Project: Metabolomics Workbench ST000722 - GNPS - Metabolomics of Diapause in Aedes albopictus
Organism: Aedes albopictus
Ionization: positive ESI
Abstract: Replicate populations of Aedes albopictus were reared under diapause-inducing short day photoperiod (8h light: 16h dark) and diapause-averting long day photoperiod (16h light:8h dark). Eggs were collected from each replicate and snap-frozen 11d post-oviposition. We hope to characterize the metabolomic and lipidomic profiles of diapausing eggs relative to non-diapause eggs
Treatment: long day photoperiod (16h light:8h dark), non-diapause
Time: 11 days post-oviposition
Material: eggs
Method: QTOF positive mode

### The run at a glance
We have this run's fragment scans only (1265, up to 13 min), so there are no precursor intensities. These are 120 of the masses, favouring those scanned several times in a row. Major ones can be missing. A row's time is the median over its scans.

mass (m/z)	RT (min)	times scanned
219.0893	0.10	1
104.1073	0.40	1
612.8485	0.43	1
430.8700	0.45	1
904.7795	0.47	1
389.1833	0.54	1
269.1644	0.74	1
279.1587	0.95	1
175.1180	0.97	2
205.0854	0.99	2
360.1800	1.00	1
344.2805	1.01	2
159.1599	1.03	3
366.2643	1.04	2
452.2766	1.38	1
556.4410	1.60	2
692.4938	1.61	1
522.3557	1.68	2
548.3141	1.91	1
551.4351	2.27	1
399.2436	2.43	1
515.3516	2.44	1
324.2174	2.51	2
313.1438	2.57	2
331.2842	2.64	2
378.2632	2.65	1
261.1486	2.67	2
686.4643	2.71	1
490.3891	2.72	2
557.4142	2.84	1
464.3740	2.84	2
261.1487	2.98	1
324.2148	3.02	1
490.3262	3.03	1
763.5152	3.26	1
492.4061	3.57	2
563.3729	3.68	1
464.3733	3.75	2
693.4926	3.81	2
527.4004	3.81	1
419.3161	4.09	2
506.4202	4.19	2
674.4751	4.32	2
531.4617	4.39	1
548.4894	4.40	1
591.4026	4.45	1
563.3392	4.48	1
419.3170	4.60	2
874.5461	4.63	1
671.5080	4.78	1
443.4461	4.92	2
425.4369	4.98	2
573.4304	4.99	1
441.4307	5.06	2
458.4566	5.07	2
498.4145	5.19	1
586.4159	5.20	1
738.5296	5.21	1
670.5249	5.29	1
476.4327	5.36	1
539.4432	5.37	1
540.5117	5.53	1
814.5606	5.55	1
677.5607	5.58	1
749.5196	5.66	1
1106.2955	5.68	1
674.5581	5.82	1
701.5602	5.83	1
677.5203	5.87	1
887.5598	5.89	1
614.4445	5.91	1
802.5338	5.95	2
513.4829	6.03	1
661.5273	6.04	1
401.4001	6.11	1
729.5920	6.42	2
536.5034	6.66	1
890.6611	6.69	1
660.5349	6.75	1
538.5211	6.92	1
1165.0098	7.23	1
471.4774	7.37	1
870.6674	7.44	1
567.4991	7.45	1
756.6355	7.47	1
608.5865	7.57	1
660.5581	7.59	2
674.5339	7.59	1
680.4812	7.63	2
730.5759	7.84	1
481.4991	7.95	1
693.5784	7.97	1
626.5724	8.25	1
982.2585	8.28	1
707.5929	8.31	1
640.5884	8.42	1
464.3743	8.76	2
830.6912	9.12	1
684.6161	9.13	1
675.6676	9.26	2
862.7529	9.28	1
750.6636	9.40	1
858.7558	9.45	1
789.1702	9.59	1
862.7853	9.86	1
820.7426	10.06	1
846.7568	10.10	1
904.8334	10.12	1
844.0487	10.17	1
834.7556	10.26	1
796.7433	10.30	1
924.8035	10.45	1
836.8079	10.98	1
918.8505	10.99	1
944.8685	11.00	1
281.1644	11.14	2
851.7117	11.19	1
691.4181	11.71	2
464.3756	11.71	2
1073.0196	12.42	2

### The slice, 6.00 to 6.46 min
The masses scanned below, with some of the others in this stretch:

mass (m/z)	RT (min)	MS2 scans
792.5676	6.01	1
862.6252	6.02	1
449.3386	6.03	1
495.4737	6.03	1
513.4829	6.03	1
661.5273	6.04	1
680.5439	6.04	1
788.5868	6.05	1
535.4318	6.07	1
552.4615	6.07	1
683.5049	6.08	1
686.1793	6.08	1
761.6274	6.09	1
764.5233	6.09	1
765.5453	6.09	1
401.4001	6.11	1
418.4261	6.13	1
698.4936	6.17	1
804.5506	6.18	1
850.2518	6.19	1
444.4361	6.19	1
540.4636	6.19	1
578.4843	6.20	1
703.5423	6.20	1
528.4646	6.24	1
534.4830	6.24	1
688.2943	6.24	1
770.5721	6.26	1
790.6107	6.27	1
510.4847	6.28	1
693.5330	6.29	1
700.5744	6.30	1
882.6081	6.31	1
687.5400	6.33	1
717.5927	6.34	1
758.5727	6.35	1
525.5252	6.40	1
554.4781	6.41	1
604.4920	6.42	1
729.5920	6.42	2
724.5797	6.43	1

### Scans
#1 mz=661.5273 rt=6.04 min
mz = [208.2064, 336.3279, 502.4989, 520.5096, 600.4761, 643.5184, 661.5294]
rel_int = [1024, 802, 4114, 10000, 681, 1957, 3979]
A weak lead: PE-Cer 34:1;O2, C36H73N2O6P, [M+H]+.
Assigned peaks:
  208.2064: C14H26N+
  336.3279: C22H42NO+
  502.4989: C34H64NO+
  520.5096: C34H66NO2+
  600.4761: C34H67NO5P+ (loss of C2H7NO)
  643.5184: C36H72N2O5P+ (loss of H2O)
  661.5294: C36H74N2O6P+ (precursor)

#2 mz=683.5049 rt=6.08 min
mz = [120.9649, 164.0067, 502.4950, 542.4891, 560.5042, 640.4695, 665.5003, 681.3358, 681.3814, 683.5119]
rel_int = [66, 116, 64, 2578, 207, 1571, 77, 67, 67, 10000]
Comes out with scan 1, and together they fit one molecule, C36H73N2O6P, as [M+H]+ there and [M+Na]+ here. A weak lead: PE-Cer 34:1;O2, C36H73N2O6P, [M+Na]+.
Assigned peaks:
  542.4891: C34H65NNaO2+
  640.4695: C34H68NNaO6P+ (loss of C2H5N)
  683.5119: C36H73N2NaO6P+ (precursor)

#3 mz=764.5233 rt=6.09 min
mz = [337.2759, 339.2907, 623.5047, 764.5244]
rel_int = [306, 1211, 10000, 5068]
PE 38:6, C43H74NO8P, [M+H]+; phosphatidylethanolamine by its class-specific fragments.
Assigned peaks:
  339.2907: C21H39O3+
  623.5047: C41H67O4+
  764.5244: C43H75NO8P+ (precursor)

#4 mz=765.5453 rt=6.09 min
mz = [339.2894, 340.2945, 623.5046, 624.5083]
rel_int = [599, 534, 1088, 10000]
A weak lead: PS 34:0, C40H78NO10P, [M+H]+. The selected precursor is its M+1 isotope peak.

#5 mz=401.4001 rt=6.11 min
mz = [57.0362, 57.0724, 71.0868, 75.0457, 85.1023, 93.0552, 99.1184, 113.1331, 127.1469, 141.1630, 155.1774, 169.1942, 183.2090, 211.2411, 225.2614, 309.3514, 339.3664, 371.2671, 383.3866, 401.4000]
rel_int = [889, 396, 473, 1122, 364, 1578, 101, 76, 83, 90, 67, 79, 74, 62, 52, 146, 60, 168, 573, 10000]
The ion is C25H53O3+. Another ion of the same compound would help confirm this.

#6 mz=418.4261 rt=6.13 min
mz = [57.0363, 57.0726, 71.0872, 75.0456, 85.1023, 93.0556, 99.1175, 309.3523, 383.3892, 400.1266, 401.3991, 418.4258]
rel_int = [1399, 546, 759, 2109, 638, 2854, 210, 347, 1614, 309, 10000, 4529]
A weak lead: MG O-22:0, C25H52O3, [M+NH4]+.
Assigned peaks:
  85.1023: C6H13+
  93.0556: C3H9O3+
  383.3892: C25H51O2+ (loss of H2O + NH3)
  401.3991: C25H53O3+ (loss of NH3)
  418.4258: C25H56NO3+ (precursor)

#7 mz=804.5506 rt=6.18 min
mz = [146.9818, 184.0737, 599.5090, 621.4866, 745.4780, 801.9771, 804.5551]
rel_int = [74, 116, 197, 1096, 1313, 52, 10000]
Ion C44H80NNaO8P+, likely [M+Na]+ of C44H80NO8P; structure open. Class: Glycerophospholipids.
Assigned peaks:
  146.9818: C2H5NaO4P+
  599.5090: C34H73NaO4P+
  745.4780: C41H71NaO8P+ (loss of C3H9N)
  804.5551: C44H80NNaO8P+ (precursor)

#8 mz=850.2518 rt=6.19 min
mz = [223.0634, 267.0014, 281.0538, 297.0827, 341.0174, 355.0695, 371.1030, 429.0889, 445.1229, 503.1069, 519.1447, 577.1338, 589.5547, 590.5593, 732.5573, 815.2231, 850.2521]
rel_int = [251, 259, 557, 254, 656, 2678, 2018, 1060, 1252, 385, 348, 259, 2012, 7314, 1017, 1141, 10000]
Reads as siloxane background ion. A better scan would help confirm this.

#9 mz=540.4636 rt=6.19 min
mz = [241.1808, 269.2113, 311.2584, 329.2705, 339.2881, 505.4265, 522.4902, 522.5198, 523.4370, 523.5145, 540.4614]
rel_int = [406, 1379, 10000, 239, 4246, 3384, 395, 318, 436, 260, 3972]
diacylglycerol; DG 29:2; C32H58O5; [M+NH4]+.
Assigned peaks:
  241.1808: C14H25O3+
  269.2113: C16H29O3+
  311.2584: C19H35O3+
  339.2881: C21H39O3+
  505.4265: C32H57O4+ (loss of H2O + NH3)
  523.4370: C32H59O5+ (loss of NH3)
  540.4614: C32H62NO5+ (precursor)

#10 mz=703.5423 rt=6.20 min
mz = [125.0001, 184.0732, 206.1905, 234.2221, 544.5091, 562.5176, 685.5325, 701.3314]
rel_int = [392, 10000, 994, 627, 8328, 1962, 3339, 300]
Ion formula probably C38H76N2O7P+. Class: Organic phosphoric acids and derivatives.
Assigned peaks:
  184.0732: C5H15NO4P+
  206.1905: C14H24N+
  234.2221: C16H28N+
  544.5091: C36H66NO2+
  562.5176: C36H68NO3+

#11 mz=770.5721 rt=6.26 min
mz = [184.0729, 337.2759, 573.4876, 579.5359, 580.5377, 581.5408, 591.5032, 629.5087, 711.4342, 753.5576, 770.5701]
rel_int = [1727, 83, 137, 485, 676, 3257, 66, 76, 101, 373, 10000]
Level 4: C43H81NO8P+.
Assigned peaks:
  184.0729: C5H15NO4P+
  573.4876: C37H65O4+
  579.5359: C37H71O4+
  770.5701: C43H81NO8P+ (precursor)

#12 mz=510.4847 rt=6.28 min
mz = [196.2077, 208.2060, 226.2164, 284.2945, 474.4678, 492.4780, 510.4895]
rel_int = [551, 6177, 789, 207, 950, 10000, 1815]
Ion formula probably C32H64NO3+. A better scan would help confirm this.
Assigned peaks:
  208.2060: C14H26N+
  226.2164: C14H28NO+
  474.4678: C32H60NO+ (loss of 2 H2O)
  492.4780: C32H62NO2+ (loss of H2O)
  510.4895: C32H64NO3+ (precursor)

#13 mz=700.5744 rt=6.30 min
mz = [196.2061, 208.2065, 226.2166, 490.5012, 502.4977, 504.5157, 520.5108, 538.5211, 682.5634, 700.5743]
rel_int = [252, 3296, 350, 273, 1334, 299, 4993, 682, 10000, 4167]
Probably HexCer 34:1;O2, C40H77NO8, as [M+H]+.
Assigned peaks:
  208.2065: C14H26N+
  502.4977: C34H64NO+
  520.5108: C34H66NO2+
  538.5211: C34H68NO3+
  682.5634: C40H76NO7+ (loss of H2O)
  700.5743: C40H78NO8+ (precursor)

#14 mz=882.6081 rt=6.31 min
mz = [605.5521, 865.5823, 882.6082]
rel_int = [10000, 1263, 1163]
The ion is C45H89NO13P+. Class: Glycerophospholipids.
Assigned peaks:
  865.5823: C45H86O13P+ (loss of NH3)
  882.6082: C45H89NO13P+ (precursor)

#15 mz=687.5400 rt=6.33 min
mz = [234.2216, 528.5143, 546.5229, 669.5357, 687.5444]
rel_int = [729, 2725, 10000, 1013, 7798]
Probably PE-Cer 36:2;O2, C38H75N2O6P, as [M+H]+.
Assigned peaks:
  234.2216: C16H28N+
  528.5143: C36H66NO+
  546.5229: C36H68NO2+
  669.5357: C38H74N2O5P+ (loss of H2O)
  687.5444: C38H76N2O6P+ (precursor)

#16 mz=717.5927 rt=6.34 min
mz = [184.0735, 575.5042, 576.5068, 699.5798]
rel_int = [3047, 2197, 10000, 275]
The ion is C40H82N2O6P+.

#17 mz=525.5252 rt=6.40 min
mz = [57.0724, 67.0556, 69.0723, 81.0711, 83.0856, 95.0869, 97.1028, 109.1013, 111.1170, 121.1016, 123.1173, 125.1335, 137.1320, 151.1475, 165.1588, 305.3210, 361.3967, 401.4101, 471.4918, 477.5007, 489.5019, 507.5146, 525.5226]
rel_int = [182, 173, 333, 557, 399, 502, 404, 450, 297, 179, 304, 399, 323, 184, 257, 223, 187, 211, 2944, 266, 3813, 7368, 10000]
Ion C34H69O3+, likely [M+H]+ of C34H68O3; structure open.
Assigned peaks:
  83.0856: C6H11+
  109.1013: C8H13+
  111.1170: C8H15+
  123.1173: C9H15+
  125.1335: C9H17+
  137.1320: C10H17+
  471.4918: C34H63+ (loss of 3 H2O)
  489.5019: C34H65O+ (loss of 2 H2O)
  507.5146: C34H67O2+ (loss of H2O)
  525.5226: C34H69O3+ (precursor)

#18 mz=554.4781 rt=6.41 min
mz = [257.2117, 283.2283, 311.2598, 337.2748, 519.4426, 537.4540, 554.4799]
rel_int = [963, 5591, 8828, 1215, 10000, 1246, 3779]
The ion is C33H64NO5+. Class: Glycerolipids.
Assigned peaks:
  257.2117: C15H29O3+
  311.2598: C19H35O3+
  337.2748: C21H37O3+
  519.4426: C33H59O4+ (loss of H2O + NH3)
  537.4540: C33H61O5+ (loss of NH3)
  554.4799: C33H64NO5+ (precursor)

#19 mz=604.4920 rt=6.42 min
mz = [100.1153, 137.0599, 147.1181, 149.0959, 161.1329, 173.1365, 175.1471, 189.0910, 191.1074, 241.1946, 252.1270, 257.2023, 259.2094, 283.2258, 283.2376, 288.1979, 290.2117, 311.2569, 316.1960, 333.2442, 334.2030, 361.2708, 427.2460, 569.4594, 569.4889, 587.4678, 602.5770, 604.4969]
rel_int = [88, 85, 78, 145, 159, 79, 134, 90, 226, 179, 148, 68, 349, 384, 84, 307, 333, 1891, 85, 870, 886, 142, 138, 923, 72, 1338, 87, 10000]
Formula only (level 4): ion C37H66NO5+; adduct uncertain.
Assigned peaks:
  137.0599: C8H9O2+
  149.0959: C10H13O+
  161.1329: C12H17+
  175.1471: C13H19+
  189.0910: C12H13O2+
  191.1074: C12H15O2+
  241.1946: C18H25+
  283.2258: C17H31O3+
  290.2117: C18H28NO2+
  311.2569: C19H35O3+
  333.2442: C21H33O3+
  334.2030: C19H28NO4+
  361.2708: C23H37O3+
  569.4594: C37H61O4+ (loss of H2O + NH3)
  587.4678: C37H63O5+ (loss of NH3)
  604.4969: C37H66NO5+ (precursor)

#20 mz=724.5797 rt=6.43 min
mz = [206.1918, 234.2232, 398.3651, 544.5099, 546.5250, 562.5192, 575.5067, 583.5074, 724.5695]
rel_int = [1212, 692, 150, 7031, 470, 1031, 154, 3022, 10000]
Ion formula probably C42H78NO8+. A better scan would help confirm this.
Assigned peaks:
  234.2232: C16H28N+
  544.5099: C36H66NO2+
  546.5250: C36H68NO2+
  562.5192: C36H68NO3+
  583.5074: C39H67O3+
  724.5695: C42H78NO8+ (precursor)

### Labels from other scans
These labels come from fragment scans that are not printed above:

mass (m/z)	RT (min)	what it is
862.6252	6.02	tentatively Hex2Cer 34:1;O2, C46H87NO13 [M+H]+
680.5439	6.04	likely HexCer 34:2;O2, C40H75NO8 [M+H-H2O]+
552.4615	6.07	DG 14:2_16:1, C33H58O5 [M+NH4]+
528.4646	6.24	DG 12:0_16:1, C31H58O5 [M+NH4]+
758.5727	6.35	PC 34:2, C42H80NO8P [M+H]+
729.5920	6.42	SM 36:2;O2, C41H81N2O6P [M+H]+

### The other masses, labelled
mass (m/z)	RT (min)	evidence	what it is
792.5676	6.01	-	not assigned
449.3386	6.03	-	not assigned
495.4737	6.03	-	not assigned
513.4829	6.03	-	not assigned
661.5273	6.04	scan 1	tentatively PE-Cer 34:1;O2, C36H73N2O6P [M+H]+
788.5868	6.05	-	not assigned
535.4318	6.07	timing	probably [M+H]+ of the molecule that gives 552.4615 (DG 14:2_16:1)
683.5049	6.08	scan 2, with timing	probably [M+Na]+ of the molecule that gives 661.5273 (tentatively PE-Cer 34:1;O2)
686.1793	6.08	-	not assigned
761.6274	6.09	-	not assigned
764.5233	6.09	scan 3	PE 38:6, C43H74NO8P [M+H]+
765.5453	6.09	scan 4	perhaps an isotope peak of C40H79NO10P+
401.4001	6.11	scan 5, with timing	probably [M+H]+ of the molecule that gives 418.4261 (tentatively MG O-22:0)
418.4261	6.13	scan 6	tentatively MG O-22:0, C25H52O3 [M+NH4]+
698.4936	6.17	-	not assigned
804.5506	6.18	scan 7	probably C44H80NO8P [M+Na]+
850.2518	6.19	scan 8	probably a siloxane background ion
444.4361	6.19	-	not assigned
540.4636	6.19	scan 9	DG 29:2, C32H58O5 [M+NH4]+
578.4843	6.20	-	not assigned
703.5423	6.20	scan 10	tentatively C38H76N2O7P+
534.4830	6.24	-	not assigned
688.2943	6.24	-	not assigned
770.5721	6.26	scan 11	C43H81NO8P+
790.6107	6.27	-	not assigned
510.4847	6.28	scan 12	tentatively C32H64NO3+
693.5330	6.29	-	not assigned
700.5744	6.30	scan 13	likely HexCer 34:1;O2, C40H77NO8 [M+H]+
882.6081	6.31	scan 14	C45H89NO13P+
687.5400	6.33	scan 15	likely PE-Cer 36:2;O2, C38H75N2O6P [M+H]+
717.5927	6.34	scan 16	probably C40H82N2O6P+
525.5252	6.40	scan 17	probably C34H68O3 [M+H]+
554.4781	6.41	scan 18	C33H64NO5+
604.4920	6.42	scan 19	C37H66NO5+
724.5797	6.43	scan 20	tentatively C42H78NO8+

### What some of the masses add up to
- At 6.04 min, 2 masses probably come from one molecule, tentatively PE-Cer 34:1;O2 (C36H73N2O6P): 661.5273 [M+H]+ and 683.5049 [M+Na]+.
- At 6.07 min, 2 masses probably come from one molecule, DG 14:2_16:1 (C33H58O5): 552.4615 [M+NH4]+ and 535.4318 [M+H]+.
- At 6.13 min, 2 masses probably come from one molecule, tentatively MG O-22:0 (C25H52O3): 418.4261 [M+NH4]+ and 401.4001 [M+H]+.